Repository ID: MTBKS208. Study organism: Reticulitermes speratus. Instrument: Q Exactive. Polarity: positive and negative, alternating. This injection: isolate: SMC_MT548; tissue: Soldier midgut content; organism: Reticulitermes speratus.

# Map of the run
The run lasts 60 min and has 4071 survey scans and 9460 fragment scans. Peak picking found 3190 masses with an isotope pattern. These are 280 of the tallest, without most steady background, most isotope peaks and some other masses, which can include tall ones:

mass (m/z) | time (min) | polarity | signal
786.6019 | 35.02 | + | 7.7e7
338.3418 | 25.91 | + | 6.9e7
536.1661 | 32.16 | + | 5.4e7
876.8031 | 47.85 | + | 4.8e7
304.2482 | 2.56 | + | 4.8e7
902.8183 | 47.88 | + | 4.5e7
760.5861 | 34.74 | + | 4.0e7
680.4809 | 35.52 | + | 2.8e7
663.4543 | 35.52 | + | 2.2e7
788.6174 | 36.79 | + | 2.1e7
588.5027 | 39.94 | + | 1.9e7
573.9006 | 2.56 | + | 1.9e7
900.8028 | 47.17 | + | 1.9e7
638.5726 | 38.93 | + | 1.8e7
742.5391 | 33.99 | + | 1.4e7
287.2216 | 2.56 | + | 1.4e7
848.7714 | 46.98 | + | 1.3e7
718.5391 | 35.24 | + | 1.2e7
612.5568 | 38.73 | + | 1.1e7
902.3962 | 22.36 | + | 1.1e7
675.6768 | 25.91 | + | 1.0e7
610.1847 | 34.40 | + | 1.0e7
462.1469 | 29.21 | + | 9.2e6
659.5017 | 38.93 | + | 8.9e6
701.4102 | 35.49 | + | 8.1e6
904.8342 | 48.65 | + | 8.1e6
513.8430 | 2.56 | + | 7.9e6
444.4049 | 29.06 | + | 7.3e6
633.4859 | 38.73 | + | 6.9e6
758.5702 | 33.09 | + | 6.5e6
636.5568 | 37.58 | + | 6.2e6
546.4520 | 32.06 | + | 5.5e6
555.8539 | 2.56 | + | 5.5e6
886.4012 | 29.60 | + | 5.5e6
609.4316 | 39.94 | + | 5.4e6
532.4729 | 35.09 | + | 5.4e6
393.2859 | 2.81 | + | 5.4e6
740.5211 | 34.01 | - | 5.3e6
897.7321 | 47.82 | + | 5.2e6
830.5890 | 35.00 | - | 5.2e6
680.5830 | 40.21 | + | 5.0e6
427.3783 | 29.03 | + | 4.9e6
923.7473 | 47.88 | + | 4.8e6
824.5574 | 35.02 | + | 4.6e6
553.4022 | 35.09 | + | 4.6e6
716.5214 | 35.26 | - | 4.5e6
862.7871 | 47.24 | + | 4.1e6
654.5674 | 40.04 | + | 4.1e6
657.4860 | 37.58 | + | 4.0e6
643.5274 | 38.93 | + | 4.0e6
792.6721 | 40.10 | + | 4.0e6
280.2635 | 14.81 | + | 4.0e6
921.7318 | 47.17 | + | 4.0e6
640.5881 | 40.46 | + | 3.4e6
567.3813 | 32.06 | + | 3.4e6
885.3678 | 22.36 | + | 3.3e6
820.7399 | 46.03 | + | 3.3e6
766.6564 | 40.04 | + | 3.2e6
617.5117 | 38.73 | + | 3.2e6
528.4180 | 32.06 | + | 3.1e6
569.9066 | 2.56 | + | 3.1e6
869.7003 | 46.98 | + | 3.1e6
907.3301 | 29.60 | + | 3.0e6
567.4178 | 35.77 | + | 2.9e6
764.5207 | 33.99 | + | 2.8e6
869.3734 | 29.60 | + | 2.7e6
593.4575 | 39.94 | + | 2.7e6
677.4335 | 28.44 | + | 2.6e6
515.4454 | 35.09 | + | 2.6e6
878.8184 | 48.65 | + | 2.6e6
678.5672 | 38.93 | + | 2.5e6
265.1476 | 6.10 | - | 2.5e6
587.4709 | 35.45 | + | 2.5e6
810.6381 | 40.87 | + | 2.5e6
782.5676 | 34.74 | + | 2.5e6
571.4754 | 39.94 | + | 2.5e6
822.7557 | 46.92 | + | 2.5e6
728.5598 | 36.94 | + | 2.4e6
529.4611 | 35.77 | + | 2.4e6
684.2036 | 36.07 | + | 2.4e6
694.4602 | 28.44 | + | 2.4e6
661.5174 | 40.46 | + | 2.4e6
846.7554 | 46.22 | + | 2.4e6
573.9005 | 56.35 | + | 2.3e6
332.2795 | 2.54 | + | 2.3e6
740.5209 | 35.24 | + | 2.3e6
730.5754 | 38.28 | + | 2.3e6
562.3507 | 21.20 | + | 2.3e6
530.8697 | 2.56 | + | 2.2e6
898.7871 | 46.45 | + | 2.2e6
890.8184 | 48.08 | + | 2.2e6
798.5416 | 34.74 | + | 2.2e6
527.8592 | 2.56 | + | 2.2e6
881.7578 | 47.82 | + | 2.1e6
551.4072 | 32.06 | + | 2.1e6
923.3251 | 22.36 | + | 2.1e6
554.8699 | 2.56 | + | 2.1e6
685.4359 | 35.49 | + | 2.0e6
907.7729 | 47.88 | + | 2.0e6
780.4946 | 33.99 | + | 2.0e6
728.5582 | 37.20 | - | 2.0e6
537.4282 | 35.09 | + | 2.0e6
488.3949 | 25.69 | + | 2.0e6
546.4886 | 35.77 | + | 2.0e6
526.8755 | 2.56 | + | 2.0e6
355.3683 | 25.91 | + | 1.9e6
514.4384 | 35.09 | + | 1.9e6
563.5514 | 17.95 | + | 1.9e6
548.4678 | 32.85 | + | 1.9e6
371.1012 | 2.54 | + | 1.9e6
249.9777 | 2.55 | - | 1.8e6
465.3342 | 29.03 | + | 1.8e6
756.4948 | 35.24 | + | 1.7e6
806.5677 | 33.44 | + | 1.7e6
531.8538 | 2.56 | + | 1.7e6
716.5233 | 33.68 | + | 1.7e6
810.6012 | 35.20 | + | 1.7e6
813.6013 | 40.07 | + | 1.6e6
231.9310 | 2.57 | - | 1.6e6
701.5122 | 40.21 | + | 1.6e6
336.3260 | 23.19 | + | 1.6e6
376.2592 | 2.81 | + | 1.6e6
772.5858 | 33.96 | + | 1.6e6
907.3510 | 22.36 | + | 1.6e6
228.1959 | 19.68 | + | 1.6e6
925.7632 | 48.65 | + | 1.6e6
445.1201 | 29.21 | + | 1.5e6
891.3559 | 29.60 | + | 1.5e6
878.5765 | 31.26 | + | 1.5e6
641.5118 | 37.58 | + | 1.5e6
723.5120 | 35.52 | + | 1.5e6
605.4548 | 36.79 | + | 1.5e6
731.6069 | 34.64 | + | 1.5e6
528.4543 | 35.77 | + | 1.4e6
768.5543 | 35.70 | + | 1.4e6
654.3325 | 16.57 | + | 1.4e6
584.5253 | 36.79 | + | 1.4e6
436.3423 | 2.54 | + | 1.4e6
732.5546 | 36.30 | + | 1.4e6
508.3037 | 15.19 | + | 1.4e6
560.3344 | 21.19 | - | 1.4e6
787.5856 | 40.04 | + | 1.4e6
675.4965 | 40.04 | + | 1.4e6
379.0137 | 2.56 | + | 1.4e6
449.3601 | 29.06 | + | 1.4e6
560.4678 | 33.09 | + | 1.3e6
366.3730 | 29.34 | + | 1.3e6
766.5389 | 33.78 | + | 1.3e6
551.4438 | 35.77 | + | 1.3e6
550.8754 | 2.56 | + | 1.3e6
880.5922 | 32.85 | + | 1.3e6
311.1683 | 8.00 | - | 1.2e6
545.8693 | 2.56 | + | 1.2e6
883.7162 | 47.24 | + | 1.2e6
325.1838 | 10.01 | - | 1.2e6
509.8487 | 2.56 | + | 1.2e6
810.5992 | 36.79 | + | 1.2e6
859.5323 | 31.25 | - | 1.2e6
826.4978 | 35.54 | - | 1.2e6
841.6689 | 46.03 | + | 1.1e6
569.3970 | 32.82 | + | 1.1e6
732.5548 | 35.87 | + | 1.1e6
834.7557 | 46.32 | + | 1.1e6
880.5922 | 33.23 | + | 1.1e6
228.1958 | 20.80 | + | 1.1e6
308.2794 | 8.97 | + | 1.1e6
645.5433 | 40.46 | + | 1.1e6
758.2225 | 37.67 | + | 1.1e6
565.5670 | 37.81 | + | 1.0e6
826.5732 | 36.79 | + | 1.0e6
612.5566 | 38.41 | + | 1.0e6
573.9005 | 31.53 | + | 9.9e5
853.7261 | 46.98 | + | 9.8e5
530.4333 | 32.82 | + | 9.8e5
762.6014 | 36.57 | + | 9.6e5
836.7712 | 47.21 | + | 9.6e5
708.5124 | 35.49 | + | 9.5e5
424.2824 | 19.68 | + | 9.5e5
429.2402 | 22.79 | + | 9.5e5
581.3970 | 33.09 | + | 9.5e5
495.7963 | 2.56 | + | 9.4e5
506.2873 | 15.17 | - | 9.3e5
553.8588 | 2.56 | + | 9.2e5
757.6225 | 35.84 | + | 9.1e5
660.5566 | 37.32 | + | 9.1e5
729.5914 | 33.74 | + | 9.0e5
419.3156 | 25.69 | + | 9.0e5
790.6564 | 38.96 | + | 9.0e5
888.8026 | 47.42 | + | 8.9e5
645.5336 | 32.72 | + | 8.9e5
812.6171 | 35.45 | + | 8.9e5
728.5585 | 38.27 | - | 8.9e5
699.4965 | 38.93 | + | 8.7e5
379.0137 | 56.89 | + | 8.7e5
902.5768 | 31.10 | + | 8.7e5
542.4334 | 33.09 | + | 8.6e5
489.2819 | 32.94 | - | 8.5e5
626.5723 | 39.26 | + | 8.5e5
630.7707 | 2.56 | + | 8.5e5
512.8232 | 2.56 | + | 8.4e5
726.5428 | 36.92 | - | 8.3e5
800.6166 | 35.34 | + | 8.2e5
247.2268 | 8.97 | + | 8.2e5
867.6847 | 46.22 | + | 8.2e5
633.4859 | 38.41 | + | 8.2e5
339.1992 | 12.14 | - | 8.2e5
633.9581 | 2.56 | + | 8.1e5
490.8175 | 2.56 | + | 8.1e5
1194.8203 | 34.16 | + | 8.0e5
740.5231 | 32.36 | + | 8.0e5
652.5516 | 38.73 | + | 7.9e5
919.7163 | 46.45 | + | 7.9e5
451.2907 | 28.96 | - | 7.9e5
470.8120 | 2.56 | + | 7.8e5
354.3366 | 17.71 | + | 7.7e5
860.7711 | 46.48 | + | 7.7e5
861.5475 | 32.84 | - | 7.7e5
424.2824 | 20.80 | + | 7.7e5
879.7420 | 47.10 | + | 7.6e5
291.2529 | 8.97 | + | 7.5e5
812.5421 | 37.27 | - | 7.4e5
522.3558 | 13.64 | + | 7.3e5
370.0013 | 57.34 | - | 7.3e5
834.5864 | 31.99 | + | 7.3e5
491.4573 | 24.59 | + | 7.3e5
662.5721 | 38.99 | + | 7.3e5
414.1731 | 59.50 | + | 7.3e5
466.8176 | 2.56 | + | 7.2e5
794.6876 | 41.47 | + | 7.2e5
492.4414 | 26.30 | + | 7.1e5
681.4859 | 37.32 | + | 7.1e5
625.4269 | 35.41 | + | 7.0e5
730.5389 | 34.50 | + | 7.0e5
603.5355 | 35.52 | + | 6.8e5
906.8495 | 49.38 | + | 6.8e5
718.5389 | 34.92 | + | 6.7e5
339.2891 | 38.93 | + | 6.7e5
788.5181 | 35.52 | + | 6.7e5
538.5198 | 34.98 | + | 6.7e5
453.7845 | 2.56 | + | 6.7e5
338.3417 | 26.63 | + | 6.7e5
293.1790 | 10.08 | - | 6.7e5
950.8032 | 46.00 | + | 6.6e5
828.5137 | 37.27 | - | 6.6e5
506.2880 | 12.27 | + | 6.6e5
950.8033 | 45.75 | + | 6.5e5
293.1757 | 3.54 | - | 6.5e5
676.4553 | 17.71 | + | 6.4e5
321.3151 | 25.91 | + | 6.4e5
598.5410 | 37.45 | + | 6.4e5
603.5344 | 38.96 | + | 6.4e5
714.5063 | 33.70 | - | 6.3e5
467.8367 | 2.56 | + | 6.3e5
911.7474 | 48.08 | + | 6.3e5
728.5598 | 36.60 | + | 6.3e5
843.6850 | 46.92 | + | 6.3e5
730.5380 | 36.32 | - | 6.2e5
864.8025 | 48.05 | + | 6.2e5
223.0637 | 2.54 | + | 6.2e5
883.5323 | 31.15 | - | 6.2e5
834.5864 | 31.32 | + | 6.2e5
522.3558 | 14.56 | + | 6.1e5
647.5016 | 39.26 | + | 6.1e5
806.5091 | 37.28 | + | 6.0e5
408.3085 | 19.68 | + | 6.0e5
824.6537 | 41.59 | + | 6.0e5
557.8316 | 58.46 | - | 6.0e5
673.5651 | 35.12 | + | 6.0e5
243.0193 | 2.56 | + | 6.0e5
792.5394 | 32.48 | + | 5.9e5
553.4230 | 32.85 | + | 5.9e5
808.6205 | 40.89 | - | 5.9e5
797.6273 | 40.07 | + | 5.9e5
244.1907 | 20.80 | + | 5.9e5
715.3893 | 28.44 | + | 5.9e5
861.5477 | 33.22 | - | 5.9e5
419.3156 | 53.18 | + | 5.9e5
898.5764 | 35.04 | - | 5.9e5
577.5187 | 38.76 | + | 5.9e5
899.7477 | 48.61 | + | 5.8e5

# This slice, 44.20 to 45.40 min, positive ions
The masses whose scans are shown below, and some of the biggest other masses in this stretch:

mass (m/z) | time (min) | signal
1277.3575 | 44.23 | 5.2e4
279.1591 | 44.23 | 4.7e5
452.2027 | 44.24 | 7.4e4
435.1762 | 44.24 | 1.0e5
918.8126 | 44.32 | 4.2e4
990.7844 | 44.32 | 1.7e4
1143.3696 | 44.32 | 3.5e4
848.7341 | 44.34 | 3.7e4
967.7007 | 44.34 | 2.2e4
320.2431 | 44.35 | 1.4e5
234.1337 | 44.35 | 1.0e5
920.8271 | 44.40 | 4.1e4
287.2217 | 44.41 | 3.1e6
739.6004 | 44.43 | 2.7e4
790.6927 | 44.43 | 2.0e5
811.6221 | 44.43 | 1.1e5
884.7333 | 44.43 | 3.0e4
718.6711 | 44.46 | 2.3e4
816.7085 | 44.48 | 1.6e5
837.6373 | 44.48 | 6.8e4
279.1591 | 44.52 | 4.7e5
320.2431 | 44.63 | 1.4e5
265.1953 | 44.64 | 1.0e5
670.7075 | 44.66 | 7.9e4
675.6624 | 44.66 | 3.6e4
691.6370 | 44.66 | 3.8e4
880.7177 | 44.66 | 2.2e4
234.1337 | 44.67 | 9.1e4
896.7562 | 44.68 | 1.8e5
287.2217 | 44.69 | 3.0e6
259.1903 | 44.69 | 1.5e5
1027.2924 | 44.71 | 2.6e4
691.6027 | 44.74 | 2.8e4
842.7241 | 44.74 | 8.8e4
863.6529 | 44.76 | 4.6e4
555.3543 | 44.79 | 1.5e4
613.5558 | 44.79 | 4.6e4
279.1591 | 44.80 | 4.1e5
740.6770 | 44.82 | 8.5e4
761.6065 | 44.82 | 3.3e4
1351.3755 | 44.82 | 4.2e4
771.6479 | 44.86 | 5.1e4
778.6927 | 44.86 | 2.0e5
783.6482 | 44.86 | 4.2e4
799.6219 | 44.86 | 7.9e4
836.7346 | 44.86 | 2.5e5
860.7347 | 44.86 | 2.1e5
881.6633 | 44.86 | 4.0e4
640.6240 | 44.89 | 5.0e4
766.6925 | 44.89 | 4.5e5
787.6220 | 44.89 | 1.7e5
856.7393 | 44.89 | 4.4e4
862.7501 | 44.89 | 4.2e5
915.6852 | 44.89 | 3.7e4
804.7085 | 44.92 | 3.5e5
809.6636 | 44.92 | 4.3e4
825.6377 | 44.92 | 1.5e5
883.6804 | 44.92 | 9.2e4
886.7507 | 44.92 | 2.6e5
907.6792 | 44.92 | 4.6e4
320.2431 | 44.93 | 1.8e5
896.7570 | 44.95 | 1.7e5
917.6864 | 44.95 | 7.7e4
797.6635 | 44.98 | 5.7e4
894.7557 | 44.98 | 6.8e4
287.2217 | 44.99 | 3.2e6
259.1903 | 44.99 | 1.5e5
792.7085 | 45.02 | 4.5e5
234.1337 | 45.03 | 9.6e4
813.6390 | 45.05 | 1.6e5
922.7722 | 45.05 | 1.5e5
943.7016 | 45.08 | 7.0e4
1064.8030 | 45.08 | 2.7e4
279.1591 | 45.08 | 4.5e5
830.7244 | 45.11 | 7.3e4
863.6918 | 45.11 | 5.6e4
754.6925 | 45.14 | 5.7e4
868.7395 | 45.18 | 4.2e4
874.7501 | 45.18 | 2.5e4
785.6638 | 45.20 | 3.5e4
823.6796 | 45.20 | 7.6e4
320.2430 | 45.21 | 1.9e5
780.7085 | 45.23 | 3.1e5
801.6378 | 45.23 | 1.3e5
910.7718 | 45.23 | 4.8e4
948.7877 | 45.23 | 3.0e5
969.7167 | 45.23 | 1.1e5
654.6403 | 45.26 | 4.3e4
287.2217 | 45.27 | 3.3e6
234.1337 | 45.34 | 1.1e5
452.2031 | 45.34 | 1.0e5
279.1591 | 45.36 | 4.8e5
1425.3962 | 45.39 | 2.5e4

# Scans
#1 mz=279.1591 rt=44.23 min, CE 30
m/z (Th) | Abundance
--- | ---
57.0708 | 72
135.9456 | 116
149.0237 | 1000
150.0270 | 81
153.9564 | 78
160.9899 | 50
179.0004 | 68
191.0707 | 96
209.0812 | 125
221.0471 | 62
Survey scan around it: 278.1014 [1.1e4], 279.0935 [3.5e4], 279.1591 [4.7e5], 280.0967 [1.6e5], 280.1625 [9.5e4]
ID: C16H23O4+; most likely C16H22O4 as [M+H]+. No structure assigned. Confidence 1.00. Class: Benzene and substituted derivatives.
Peak formulas, by exact mass: m/z 209.0812 C11H13O4+ (loss of C5H10); m/z 191.0707 C11H11O3+ (loss of C5H12O); m/z 149.0237 C8H5O3+ (loss of C8H18O); m/z 57.0708 C4H9+

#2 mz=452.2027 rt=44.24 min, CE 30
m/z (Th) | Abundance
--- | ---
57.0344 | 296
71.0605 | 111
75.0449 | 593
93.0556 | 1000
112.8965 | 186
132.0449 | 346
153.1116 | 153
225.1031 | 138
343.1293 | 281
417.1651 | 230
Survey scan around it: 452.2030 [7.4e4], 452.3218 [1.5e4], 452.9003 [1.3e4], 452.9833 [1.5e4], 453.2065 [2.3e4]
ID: C21H30N3O8+; most likely C21H26N2O8 as [M+NH4]+. No structure assigned. Confidence 0.92.
Peak formulas, by exact mass: m/z 343.1293 C18H19N2O5+; m/z 225.1031 C14H13N2O+; m/z 132.0449 C8H6NO+; m/z 93.0556 C3H9O3+; m/z 75.0449 C3H7O2+; m/z 71.0605 C3H7N2+; m/z 57.0344 C3H5O+
Candidates for C21H26N2O8 [M+NH4]+, with the chance of each: O=C(Nc1ccc(Cc2ccc(NC(=O)OCC(O)CO)cc2)cc1)OCC(O)CO (in silico), p=0.21; O=C(Nc1ccc(Cc2ccc(NC(=O)OC(CO)CO)cc2)cc1)OC(CO)CO, p=0.06; other, p=0.73

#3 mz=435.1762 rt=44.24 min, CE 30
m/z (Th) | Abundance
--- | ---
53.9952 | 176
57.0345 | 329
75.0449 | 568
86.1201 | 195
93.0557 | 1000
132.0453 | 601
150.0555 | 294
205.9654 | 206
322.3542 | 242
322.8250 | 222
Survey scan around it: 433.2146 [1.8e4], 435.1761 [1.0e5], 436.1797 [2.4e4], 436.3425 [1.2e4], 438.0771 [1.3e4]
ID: Ion formula C21H27N2O8+; adduct and structure open. This ion alone may not settle the call. Confidence 0.91.
Peak formulas, by exact mass: m/z 150.0555 C8H8NO2+; m/z 132.0453 C8H6NO+; m/z 93.0557 C3H9O3+; m/z 75.0449 C3H7O2+; m/z 57.0345 C3H5O+

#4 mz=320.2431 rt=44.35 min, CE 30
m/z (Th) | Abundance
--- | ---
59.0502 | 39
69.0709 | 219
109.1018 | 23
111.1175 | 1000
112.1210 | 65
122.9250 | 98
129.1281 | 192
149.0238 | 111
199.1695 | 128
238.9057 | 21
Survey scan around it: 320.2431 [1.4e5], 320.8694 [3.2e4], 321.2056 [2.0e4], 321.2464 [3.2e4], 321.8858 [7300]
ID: C16H34NO5+; most likely C16H30O5 as [M+NH4]+. No structure assigned. Confidence 0.96.
Peak formulas, by exact mass: m/z 199.1695 C12H23O2+ (loss of C4H11NO3); m/z 129.1281 C8H17O+ (loss of C8H17NO4); m/z 111.1175 C8H15+; m/z 69.0709 C5H9+

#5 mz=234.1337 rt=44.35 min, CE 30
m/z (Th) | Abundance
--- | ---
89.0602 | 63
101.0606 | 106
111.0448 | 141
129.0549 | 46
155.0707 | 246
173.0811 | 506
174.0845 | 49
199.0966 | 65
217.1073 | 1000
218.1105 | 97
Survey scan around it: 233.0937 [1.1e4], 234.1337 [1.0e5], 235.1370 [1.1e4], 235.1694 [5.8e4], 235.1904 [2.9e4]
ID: Ion formula C10H20NO5+; adduct and structure open. Confidence 1.00.
Peak formulas, by exact mass: m/z 217.1073 C10H17O5+ (loss of NH3); m/z 199.0966 C10H15O4+ (loss of H2O + NH3); m/z 173.0811 C8H13O4+ (loss of C2H7NO); m/z 155.0707 C8H11O3+; m/z 129.0549 C6H9O3+ (loss of C4H11NO2); m/z 111.0448 C6H7O2+; m/z 101.0606 C5H9O2+ (loss of C5H11NO3); m/z 89.0602 C4H9O2+ (loss of C6H11NO3)

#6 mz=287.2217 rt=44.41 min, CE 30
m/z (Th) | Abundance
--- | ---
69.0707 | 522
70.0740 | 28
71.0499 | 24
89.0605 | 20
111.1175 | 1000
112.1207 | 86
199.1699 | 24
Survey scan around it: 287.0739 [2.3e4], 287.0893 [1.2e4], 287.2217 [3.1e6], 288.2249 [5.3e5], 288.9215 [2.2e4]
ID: C16H30O4, seen as [M+H]+. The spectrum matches 2,2,4-Trimethyl-1,3-pentadienol diisobutyrate, CC(C)C(=O)OCC(C)(C)C(OC(=O)C(C)C)C(C)C (MSI level 2).
Peak formulas, by exact mass: m/z 111.1175 C8H15+ (loss of C8H16O4); m/z 71.0499 C4H7O+ (*C(=O)C(C)C); m/z 69.0707 C5H9+

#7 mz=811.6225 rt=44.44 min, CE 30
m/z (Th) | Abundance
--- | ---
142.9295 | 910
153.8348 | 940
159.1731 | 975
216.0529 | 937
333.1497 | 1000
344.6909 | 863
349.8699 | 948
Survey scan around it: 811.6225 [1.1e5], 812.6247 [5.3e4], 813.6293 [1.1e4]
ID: Ion formula probably C49H88KO6+. This ion alone may not settle the call. Some main peaks are unassigned, so the spectrum may be mixed.

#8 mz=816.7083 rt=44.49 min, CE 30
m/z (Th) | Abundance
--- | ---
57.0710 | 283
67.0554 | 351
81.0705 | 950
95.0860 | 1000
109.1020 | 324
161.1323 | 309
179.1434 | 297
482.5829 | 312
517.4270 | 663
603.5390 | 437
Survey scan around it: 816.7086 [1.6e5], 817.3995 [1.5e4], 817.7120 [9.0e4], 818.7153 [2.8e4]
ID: triacylglycerol; TG 48:4; C51H90O6; [M+NH4]+.
Peak formulas, by exact mass: m/z 517.4270 C33H57O4+; m/z 179.1434 C12H19O+; m/z 161.1323 C12H17+; m/z 109.1020 C8H13+; m/z 95.0860 C7H11+; m/z 81.0705 C6H9+; m/z 67.0554 C5H7+; m/z 57.0710 C4H9+

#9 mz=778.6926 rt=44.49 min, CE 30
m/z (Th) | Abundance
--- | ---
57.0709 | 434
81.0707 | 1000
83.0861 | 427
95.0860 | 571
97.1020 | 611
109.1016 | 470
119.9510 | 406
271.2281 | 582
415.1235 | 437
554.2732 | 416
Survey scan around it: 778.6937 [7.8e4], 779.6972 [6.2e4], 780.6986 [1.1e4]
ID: Ion formula C48H92NO6+; adduct and structure open. Confidence 0.98.
Peak formulas, by exact mass: m/z 271.2281 C16H31O3+; m/z 109.1016 C8H13+; m/z 97.1020 C7H13+; m/z 95.0860 C7H11+; m/z 83.0861 C6H11+; m/z 81.0707 C6H9+; m/z 57.0709 C4H9+

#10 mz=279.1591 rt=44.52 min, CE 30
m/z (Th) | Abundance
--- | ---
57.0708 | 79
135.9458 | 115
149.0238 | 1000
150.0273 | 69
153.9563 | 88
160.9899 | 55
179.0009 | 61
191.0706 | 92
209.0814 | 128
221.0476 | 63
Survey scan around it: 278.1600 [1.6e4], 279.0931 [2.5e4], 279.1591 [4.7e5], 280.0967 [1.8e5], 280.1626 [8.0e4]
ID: C16H23O4+; most likely C16H22O4 as [M+H]+. No structure assigned. Confidence 1.00. Class: Benzene and substituted derivatives.
Peak formulas, by exact mass: m/z 209.0814 C11H13O4+ (loss of C5H10); m/z 191.0706 C11H11O3+ (loss of C5H12O); m/z 149.0238 C8H5O3+ (loss of C8H18O); m/z 57.0708 C4H9+

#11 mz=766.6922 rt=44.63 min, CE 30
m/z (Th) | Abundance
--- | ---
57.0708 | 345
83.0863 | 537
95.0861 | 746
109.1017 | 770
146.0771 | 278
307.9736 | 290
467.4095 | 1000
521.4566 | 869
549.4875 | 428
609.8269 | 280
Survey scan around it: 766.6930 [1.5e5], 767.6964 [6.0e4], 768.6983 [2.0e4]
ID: Ion formula C47H92NO6+; adduct and structure open. Confidence 1.00.
Peak formulas, by exact mass: m/z 521.4566 C33H61O4+; m/z 467.4095 C29H55O4+; m/z 109.1017 C8H13+; m/z 95.0861 C7H11+; m/z 83.0863 C6H11+; m/z 57.0708 C4H9+

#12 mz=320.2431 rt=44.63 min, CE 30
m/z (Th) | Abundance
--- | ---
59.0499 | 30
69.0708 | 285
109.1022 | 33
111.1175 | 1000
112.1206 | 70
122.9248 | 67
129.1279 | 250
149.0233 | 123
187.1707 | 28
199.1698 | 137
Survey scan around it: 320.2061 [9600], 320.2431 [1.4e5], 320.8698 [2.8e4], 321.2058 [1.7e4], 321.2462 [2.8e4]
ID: C16H34NO5+; most likely C16H30O5 as [M+NH4]+. No structure assigned. Confidence 0.95.
Peak formulas, by exact mass: m/z 199.1698 C12H23O2+ (loss of C4H11NO3); m/z 129.1279 C8H17O+ (loss of C8H17NO4); m/z 111.1175 C8H15+; m/z 69.0708 C5H9+

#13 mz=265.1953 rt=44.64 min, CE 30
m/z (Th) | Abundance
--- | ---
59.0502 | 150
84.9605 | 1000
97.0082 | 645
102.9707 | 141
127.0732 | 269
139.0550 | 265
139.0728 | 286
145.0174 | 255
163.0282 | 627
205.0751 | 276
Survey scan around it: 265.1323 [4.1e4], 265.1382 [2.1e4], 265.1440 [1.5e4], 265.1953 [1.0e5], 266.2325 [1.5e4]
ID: Not annotated.

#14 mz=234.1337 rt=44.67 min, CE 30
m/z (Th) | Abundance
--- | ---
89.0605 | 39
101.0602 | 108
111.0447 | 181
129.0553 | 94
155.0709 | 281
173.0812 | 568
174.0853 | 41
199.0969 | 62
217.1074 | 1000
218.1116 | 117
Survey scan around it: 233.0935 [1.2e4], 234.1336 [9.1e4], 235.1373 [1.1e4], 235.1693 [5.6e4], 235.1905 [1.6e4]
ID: Ion formula C10H20NO5+; adduct and structure open. Confidence 1.00.
Peak formulas, by exact mass: m/z 217.1074 C10H17O5+ (loss of NH3); m/z 199.0969 C10H15O4+ (loss of H2O + NH3); m/z 173.0812 C8H13O4+ (loss of C2H7NO); m/z 155.0709 C8H11O3+; m/z 129.0553 C6H9O3+ (loss of C4H11NO2); m/z 111.0447 C6H7O2+; m/z 101.0602 C5H9O2+ (loss of C5H11NO3)

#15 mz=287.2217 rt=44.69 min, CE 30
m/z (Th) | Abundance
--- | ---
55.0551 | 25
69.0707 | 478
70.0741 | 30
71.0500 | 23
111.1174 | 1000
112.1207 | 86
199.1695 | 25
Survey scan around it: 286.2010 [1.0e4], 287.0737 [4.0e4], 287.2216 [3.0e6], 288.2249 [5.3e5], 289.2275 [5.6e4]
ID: Neutral formula C16H30O4 ([M+H]+); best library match 2,2,4-Trimethyl-1,3-pentadienol diisobutyrate, SMILES CC(C)C(=O)OCC(C)(C)C(OC(=O)C(C)C)C(C)C.
Peak formulas, by exact mass: m/z 111.1174 C8H15+ (loss of C8H16O4); m/z 71.0500 C4H7O+ (*C(=O)C(C)C); m/z 69.0707 C5H9+; m/z 55.0551 C4H7+

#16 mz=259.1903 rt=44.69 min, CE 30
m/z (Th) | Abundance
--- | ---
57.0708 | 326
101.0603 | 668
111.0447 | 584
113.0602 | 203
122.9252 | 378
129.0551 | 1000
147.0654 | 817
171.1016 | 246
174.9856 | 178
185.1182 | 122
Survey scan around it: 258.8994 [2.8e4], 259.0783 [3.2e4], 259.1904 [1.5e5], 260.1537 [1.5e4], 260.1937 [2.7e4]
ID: Level 3: C14H26O4 | [M+H]+ | dibutyladipate or isomer | CCCCOC(=O)CCCCC(=O)OCCCC.
Peak formulas, by exact mass: m/z 185.1182 C10H17O3+ (loss of C4H10O); m/z 147.0654 C6H11O4+ (loss of C8H16); m/z 129.0551 C6H9O3+ (loss of C8H18O); m/z 111.0447 C6H7O2+; m/z 101.0603 C5H9O2+ (loss of C9H18O2); m/z 57.0708 C4H9+

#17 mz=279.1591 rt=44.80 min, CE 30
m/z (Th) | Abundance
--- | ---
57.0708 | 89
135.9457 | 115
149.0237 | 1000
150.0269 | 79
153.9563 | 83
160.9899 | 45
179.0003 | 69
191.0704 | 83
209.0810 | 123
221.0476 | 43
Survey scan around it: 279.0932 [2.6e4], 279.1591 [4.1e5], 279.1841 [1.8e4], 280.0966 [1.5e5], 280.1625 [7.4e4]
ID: C16H23O4+; most likely C16H22O4 as [M+H]+. No structure assigned. Confidence 1.00.
Peak formulas, by exact mass: m/z 209.0810 C11H13O4+ (loss of C5H10); m/z 191.0704 C11H11O3+ (loss of C5H12O); m/z 149.0237 C8H5O3+ (loss of C8H18O); m/z 57.0708 C4H9+

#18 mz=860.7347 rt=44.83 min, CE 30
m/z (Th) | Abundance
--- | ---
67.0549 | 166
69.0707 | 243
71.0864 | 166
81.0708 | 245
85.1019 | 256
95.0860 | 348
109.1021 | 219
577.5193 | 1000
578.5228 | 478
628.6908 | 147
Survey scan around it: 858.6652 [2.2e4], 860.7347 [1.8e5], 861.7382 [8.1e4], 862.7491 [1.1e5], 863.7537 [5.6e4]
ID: Unknown.

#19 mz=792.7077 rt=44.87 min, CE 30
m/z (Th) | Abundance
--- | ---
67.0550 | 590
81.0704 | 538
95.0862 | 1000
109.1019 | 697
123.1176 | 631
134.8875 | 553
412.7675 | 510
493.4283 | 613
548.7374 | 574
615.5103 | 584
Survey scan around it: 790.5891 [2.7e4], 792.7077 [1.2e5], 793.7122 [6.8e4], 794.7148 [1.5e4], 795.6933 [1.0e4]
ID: C49H94NO6+; most likely C49H90O6 as [M+NH4]+. No structure assigned. Confidence 1.00.
Peak formulas, by exact mass: m/z 123.1176 C9H15+; m/z 109.1019 C8H13+; m/z 95.0862 C7H11+; m/z 81.0704 C6H9+; m/z 67.0550 C5H7+

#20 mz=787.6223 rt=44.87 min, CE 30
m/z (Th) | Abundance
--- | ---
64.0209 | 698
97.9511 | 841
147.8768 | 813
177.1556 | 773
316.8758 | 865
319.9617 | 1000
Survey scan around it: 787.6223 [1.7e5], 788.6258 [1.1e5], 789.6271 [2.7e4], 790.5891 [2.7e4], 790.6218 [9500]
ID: This mass peaks at the same time as that of scan 11, and together they fit one molecule, C47H88O6, as [M+NH4]+ there and [M+K]+ here. That would make the ion C47H88KO6+.

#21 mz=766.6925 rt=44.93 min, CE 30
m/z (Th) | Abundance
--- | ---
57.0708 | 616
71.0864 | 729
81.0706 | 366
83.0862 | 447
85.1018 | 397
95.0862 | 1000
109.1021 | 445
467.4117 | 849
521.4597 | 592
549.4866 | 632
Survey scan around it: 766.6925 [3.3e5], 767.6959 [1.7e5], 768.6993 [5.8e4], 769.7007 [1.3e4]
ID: Level 3: TG 44:1 | C47H88O6 | [M+NH4]+.
Peak formulas, by exact mass: m/z 467.4117 C29H55O4+; m/z 109.1021 C8H13+; m/z 95.0862 C7H11+; m/z 85.1018 C6H13+; m/z 83.0862 C6H11+; m/z 81.0706 C6H9+; m/z 71.0864 C5H11+; m/z 57.0708 C4H9+

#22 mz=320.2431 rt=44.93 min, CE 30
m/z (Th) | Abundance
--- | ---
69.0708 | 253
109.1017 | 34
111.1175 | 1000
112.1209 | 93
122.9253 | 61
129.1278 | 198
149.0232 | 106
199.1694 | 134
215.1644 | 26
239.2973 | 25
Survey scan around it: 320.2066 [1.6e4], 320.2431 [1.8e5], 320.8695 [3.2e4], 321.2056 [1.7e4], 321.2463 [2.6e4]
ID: C16H34NO5+; most likely C16H30O5 as [M+NH4]+. No structure assigned. Confidence 0.96.
Peak formulas, by exact mass: m/z 199.1694 C12H23O2+ (loss of C4H11NO3); m/z 129.1278 C8H17O+ (loss of C8H17NO4); m/z 111.1175 C8H15+; m/z 69.0708 C5H9+

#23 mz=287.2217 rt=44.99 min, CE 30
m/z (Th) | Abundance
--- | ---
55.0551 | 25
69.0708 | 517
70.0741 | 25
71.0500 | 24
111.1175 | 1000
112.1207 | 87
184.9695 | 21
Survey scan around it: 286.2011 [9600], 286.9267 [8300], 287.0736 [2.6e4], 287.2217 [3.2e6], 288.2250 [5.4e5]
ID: Level 2: 2,2,4-Trimethyl-1,3-pentadienol diisobutyrate | C16H30O4 | [M+H]+ | O(CC(C)(C)C(OC(=O)C(C)C)C(C)C)C(=O)C(C)C.
Peak formulas, by exact mass: m/z 111.1175 C8H15+ (loss of C8H16O4); m/z 71.0500 C4H7O+ (*C(=O)C(C)C); m/z 69.0708 C5H9+; m/z 55.0551 C4H7+

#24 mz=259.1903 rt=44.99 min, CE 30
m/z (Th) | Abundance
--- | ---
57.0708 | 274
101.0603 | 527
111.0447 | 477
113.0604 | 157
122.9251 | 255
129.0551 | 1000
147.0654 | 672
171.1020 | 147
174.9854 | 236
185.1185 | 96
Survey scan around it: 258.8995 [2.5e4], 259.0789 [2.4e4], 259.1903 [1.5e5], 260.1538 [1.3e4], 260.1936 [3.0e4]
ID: C14H27O4+; most likely C14H26O4 as [M+H]+. No structure assigned. Confidence 0.98.
Peak formulas, by exact mass: m/z 185.1185 C10H17O3+ (loss of C4H10O); m/z 171.1020 C9H15O3+ (loss of C5H12O); m/z 147.0654 C6H11O4+ (loss of C8H16); m/z 129.0551 C6H9O3+ (loss of C8H18O); m/z 113.0604 C6H9O2+ (loss of C8H18O2); m/z 111.0447 C6H7O2+; m/z 101.0603 C5H9O2+ (loss of C9H18O2); m/z 57.0708 C4H9+
Candidates for C14H26O4 [M+H]+, with the chance of each: Diisobutyl adipate, CC(C)COC(=O)CCCCC(=O)OCC(C)C, p=0.49; dibutyladipate, CCCCOC(=O)CCCCC(=O)OCCCC, p=0.13; other, p=0.38

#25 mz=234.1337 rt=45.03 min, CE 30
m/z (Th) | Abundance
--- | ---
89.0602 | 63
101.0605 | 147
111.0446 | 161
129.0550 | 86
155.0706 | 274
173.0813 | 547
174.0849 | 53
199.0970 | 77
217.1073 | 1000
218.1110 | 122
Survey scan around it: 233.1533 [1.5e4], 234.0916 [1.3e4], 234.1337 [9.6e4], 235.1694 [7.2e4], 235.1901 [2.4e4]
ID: Ion formula C10H20NO5+; adduct and structure open. Confidence 1.00.
Peak formulas, by exact mass: m/z 217.1073 C10H17O5+ (loss of NH3); m/z 199.0970 C10H15O4+ (loss of H2O + NH3); m/z 173.0813 C8H13O4+ (loss of C2H7NO); m/z 155.0706 C8H11O3+; m/z 129.0550 C6H9O3+ (loss of C4H11NO2); m/z 111.0446 C6H7O2+; m/z 101.0605 C5H9O2+ (loss of C5H11NO3); m/z 89.0602 C4H9O2+ (loss of C6H11NO3)

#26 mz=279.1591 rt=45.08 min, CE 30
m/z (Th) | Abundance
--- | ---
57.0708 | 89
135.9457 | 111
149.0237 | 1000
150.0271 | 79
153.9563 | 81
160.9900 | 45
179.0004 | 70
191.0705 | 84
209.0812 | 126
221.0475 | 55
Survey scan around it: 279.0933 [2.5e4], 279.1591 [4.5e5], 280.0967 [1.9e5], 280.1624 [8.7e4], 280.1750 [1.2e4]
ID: C16H23O4+; most likely C16H22O4 as [M+H]+. No structure assigned. Confidence 1.00.
Peak formulas, by exact mass: m/z 209.0812 C11H13O4+ (loss of C5H10); m/z 191.0705 C11H11O3+ (loss of C5H12O); m/z 149.0237 C8H5O3+ (loss of C8H18O); m/z 57.0708 C4H9+

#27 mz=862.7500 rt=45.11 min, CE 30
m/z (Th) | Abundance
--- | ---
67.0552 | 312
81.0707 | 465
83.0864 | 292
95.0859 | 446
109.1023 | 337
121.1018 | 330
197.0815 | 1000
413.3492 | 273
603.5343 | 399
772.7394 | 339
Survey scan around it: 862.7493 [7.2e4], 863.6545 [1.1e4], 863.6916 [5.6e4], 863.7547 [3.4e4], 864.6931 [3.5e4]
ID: Ion formula probably C53H100NO7+. The call may need more than this one scan. Confidence 0.75.
Peak formulas, by exact mass: m/z 197.0815 C10H13O4+; m/z 121.1018 C9H13+; m/z 109.1023 C8H13+; m/z 95.0859 C7H11+; m/z 83.0864 C6H11+; m/z 81.0707 C6H9+; m/z 67.0552 C5H7+

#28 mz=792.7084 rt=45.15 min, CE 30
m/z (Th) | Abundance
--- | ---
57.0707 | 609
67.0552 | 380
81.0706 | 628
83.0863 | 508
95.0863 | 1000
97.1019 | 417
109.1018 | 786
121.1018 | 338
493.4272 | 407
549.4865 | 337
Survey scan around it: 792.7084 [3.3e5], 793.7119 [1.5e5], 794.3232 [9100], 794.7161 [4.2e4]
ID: Ion formula probably C49H94NO6+.
Peak formulas, by exact mass: m/z 493.4272 C31H57O4+; m/z 121.1018 C9H13+; m/z 109.1018 C8H13+; m/z 97.1019 C7H13+; m/z 95.0863 C7H11+; m/z 83.0863 C6H11+; m/z 81.0706 C6H9+; m/z 67.0552 C5H7+; m/z 57.0707 C4H9+

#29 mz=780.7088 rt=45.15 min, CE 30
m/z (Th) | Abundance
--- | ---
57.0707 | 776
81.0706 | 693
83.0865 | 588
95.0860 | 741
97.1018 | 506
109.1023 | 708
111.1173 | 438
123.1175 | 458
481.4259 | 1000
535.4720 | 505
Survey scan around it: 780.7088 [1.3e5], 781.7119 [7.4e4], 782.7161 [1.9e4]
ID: Lipid: TG 45:1 (C48H90O6, [M+NH4]+).
Peak formulas, by exact mass: m/z 535.4720 C34H63O4+; m/z 481.4259 C30H57O4+; m/z 123.1175 C9H15+; m/z 111.1173 C8H15+; m/z 109.1023 C8H13+; m/z 97.1018 C7H13+; m/z 95.0860 C7H11+; m/z 83.0865 C6H11+; m/z 81.0706 C6H9+; m/z 57.0707 C4H9+

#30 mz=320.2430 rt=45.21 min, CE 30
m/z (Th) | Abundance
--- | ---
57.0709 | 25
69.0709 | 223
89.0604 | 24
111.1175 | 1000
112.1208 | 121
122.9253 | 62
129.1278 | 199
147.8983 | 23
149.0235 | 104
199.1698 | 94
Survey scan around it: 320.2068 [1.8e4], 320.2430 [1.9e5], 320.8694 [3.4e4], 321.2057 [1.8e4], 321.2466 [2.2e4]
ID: C16H34NO5+; most likely C16H30O5 as [M+NH4]+. No structure assigned. Confidence 0.95.
Peak formulas, by exact mass: m/z 199.1698 C12H23O2+ (loss of C4H11NO3); m/z 129.1278 C8H17O+ (loss of C8H17NO4); m/z 111.1175 C8H15+; m/z 69.0709 C5H9+

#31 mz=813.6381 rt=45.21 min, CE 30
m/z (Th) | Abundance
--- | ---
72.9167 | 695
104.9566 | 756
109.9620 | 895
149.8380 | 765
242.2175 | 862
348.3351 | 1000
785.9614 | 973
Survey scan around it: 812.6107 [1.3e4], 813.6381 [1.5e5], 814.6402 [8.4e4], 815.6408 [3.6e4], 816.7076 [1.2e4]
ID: This mass peaks at the same time as that of scan 19, and together they fit one molecule, C49H90O6, as [M+NH4]+ there and [M+K]+ here. That would make the ion C49H90KO6+.

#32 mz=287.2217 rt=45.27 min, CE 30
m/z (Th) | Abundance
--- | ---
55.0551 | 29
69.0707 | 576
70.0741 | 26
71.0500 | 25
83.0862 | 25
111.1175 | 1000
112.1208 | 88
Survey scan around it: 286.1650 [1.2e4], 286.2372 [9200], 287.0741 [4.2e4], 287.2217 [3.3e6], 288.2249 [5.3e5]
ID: [M+H]+ of 2,2,4-Trimethyl-1,3-pentadienol diisobutyrate (C16H30O4); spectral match. CC(C)C(=O)OCC(C)(C)C(OC(=O)C(C)C)C(C)C.
Peak formulas, by exact mass: m/z 111.1175 C8H15+ (loss of C8H16O4); m/z 71.0500 C4H7O+ (*C(=O)C(C)C); m/z 69.0707 C5H9+; m/z 55.0551 C4H7+

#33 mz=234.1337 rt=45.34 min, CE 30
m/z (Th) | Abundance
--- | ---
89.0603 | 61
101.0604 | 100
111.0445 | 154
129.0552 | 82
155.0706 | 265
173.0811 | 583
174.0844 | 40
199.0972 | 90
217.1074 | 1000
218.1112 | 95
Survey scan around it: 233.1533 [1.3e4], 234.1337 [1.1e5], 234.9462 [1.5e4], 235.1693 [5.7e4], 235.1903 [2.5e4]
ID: Ion formula C10H20NO5+; adduct and structure open. Confidence 1.00.
Peak formulas, by exact mass: m/z 217.1074 C10H17O5+ (loss of NH3); m/z 199.0972 C10H15O4+ (loss of H2O + NH3); m/z 173.0811 C8H13O4+ (loss of C2H7NO); m/z 155.0706 C8H11O3+; m/z 129.0552 C6H9O3+ (loss of C4H11NO2); m/z 111.0445 C6H7O2+; m/z 101.0604 C5H9O2+ (loss of C5H11NO3); m/z 89.0603 C4H9O2+ (loss of C6H11NO3)

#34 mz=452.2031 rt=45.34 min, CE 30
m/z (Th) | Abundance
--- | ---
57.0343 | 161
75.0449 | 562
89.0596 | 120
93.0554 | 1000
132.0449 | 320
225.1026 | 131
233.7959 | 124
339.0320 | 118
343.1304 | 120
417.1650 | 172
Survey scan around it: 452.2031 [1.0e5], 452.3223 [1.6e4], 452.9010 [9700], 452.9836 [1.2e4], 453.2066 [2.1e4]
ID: C21H30N3O8+; most likely C21H26N2O8 as [M+NH4]+. No structure assigned. Confidence 0.92. Class: Benzene and substituted derivatives.
Peak formulas, by exact mass: m/z 343.1304 C18H19N2O5+; m/z 225.1026 C14H13N2O+; m/z 132.0449 C8H6NO+; m/z 93.0554 C3H9O3+; m/z 89.0596 C4H9O2+; m/z 75.0449 C3H7O2+; m/z 57.0343 C3H5O+
Candidates for C21H26N2O8 [M+NH4]+, with the chance of each: O=C(Nc1ccc(Cc2ccc(NC(=O)OCC(O)CO)cc2)cc1)OCC(O)CO (in silico), p=0.21; O=C(Nc1ccc(Cc2ccc(NC(=O)OC(CO)CO)cc2)cc1)OC(CO)CO, p=0.06; other, p=0.73

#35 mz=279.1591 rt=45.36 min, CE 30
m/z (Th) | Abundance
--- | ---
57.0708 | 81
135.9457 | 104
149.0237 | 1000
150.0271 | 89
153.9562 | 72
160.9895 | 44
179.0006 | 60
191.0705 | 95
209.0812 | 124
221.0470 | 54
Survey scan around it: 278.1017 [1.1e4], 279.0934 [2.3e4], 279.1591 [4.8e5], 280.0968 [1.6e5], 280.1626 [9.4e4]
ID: C16H23O4+; most likely C16H22O4 as [M+H]+. No structure assigned. Confidence 1.00. Class: Benzene and substituted derivatives.
Peak formulas, by exact mass: m/z 209.0812 C11H13O4+ (loss of C5H10); m/z 191.0705 C11H11O3+ (loss of C5H12O); m/z 149.0237 C8H5O3+ (loss of C8H18O); m/z 57.0708 C4H9+

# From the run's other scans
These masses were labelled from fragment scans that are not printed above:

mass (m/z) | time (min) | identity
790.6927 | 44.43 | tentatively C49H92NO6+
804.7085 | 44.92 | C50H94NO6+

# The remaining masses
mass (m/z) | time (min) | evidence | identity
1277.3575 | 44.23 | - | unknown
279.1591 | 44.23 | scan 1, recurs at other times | probably C16H22O4 [M+H]+ (perhaps background, or a peak's tail)
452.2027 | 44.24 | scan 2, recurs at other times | probably C21H26N2O8 [M+NH4]+ (perhaps background, or a peak's tail)
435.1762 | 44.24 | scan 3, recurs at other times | probably C21H27N2O8+ (perhaps background, or a peak's tail)
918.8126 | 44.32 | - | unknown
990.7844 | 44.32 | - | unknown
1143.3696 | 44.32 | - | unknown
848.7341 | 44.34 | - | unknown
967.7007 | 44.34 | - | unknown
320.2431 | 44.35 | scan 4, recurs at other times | probably C16H30O5 [M+NH4]+ (perhaps background, or a peak's tail)
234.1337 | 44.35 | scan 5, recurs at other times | C10H20NO5+ (perhaps background, or a peak's tail)
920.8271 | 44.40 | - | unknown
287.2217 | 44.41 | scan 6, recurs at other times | putatively 2,2,4-Trimethyl-1,3-pentadienol diisobutyrate, C16H30O4 [M+H]+, usually a lab contaminant (perhaps background, or a peak's tail)
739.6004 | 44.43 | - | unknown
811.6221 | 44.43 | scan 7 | tentatively C49H88KO6+ (the spectrum may be mixed)
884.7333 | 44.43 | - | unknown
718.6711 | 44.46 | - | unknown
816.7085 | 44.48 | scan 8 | TG 48:4, C51H90O6 [M+NH4]+
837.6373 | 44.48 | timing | probably [M+K]+ of the molecule that gives 816.7085 (TG 48:4)
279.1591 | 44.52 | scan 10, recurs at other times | probably C16H22O4 [M+H]+ (perhaps background, or a peak's tail)
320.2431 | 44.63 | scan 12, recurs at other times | probably C16H30O5 [M+NH4]+ (perhaps background, or a peak's tail)
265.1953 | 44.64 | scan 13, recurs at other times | unknown (perhaps background, or a peak's tail)
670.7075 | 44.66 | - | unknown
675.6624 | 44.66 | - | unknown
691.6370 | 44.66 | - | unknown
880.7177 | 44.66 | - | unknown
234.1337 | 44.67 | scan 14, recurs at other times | C10H20NO5+ (perhaps background, or a peak's tail)
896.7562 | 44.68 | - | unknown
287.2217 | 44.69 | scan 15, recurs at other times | putatively 2,2,4-Trimethyl-1,3-pentadienol diisobutyrate, C16H30O4 [M+H]+, usually a lab contaminant (perhaps background, or a peak's tail)
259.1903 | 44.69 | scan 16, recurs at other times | tentatively dibutyladipate or an isomer, C14H26O4 [M+H]+, usually a lab contaminant (perhaps background, or a peak's tail)
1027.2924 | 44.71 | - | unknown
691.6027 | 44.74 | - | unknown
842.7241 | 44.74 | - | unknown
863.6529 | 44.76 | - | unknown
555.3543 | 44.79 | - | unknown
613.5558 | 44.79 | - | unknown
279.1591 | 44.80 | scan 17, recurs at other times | probably C16H22O4 [M+H]+ (perhaps background, or a peak's tail)
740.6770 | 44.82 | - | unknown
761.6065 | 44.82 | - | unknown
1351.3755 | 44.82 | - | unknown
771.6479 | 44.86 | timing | probably [M+Na]+ of the molecule that gives 766.6925 (TG 44:1)
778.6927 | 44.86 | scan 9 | C48H92NO6+, which with 783.6482 and 799.6219 fits [M+NH4]+ of C48H88O6
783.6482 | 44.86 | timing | probably [M+Na]+ of the molecule that gives 778.6927 (C48H88O6)
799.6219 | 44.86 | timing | probably [M+K]+ of the molecule that gives 778.6927 (C48H88O6)
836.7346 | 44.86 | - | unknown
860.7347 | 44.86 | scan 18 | unknown
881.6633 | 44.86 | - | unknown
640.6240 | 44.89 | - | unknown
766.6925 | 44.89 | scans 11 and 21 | TG 44:1, C47H88O6 [M+NH4]+
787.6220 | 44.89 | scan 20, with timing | probably [M+K]+ of the molecule that gives 766.6925 (TG 44:1)
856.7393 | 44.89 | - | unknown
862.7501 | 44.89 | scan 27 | tentatively C53H100NO7+
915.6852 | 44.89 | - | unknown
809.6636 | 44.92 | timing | probably [M+Na]+ of the molecule that gives 804.7085 (C50H90O6)
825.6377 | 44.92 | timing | probably [M+K]+ of the molecule that gives 804.7085 (C50H90O6)
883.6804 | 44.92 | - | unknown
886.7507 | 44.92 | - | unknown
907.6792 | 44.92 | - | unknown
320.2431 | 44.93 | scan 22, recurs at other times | probably C16H30O5 [M+NH4]+ (perhaps background, or a peak's tail)
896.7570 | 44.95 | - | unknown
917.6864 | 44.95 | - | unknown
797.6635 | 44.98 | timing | probably [M+Na]+ of the molecule that gives 792.7085 (C49H90O6)
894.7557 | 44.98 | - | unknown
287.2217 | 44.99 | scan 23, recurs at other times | putatively 2,2,4-Trimethyl-1,3-pentadienol diisobutyrate, C16H30O4 [M+H]+, usually a lab contaminant (perhaps background, or a peak's tail)
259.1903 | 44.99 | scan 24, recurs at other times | probably C14H26O4 [M+H]+ (perhaps background, or a peak's tail)
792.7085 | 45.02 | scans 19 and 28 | probably C49H90O6 [M+NH4]+
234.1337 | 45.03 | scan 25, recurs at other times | C10H20NO5+ (perhaps background, or a peak's tail)
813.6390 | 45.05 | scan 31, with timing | probably [M+K]+ of the molecule that gives 792.7085 (C49H90O6)
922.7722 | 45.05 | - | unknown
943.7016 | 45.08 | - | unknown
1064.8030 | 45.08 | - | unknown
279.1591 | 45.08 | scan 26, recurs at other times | probably C16H22O4 [M+H]+ (perhaps background, or a peak's tail)
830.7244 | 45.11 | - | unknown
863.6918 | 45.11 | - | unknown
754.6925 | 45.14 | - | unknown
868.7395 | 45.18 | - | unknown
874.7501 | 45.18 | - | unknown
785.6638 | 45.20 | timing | probably [M+Na]+ of the molecule that gives 780.7085 (TG 45:1)
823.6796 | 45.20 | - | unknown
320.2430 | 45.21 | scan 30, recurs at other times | probably C16H30O5 [M+NH4]+ (perhaps background, or a peak's tail)
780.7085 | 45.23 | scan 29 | TG 45:1, C48H90O6 [M+NH4]+
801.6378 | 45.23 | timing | probably [M+K]+ of the molecule that gives 780.7085 (TG 45:1)
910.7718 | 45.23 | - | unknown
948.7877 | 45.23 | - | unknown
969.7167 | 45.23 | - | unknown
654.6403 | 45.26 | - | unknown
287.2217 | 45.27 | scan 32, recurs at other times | putatively 2,2,4-Trimethyl-1,3-pentadienol diisobutyrate, C16H30O4 [M+H]+, usually a lab contaminant (perhaps background, or a peak's tail)
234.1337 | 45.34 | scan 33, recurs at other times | C10H20NO5+ (perhaps background, or a peak's tail)
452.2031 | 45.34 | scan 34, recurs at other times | probably C21H26N2O8 [M+NH4]+ (perhaps background, or a peak's tail)
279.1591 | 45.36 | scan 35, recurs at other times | probably C16H22O4 [M+H]+ (perhaps background, or a peak's tail)
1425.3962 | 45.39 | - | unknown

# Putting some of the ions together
- At 44.48 min, 2 masses probably come from one molecule, TG 48:4 (C51H90O6): 816.7085 [M+NH4]+ and 837.6373 [M+K]+.
- At 44.86 min, 3 masses probably come from one molecule, C48H88O6: 778.6927 [M+NH4]+, 783.6482 [M+Na]+ and 799.6219 [M+K]+.
- At 44.89 min, 3 masses probably come from one molecule, TG 44:1 (C47H88O6): 766.6925 [M+NH4]+, 771.6479 [M+Na]+ and 787.6220 [M+K]+.
- At 44.92 min, 3 masses probably come from one molecule, C50H90O6: 804.7085 [M+NH4]+, 809.6636 [M+Na]+ and 825.6377 [M+K]+.
- At 45.02 min, 3 masses probably come from one molecule, C49H90O6: 792.7085 [M+NH4]+, 797.6635 [M+Na]+ and 813.6390 [M+K]+.
- At 45.23 min, 3 masses probably come from one molecule, TG 45:1 (C48H90O6): 780.7085 [M+NH4]+, 785.6638 [M+Na]+ and 801.6378 [M+K]+.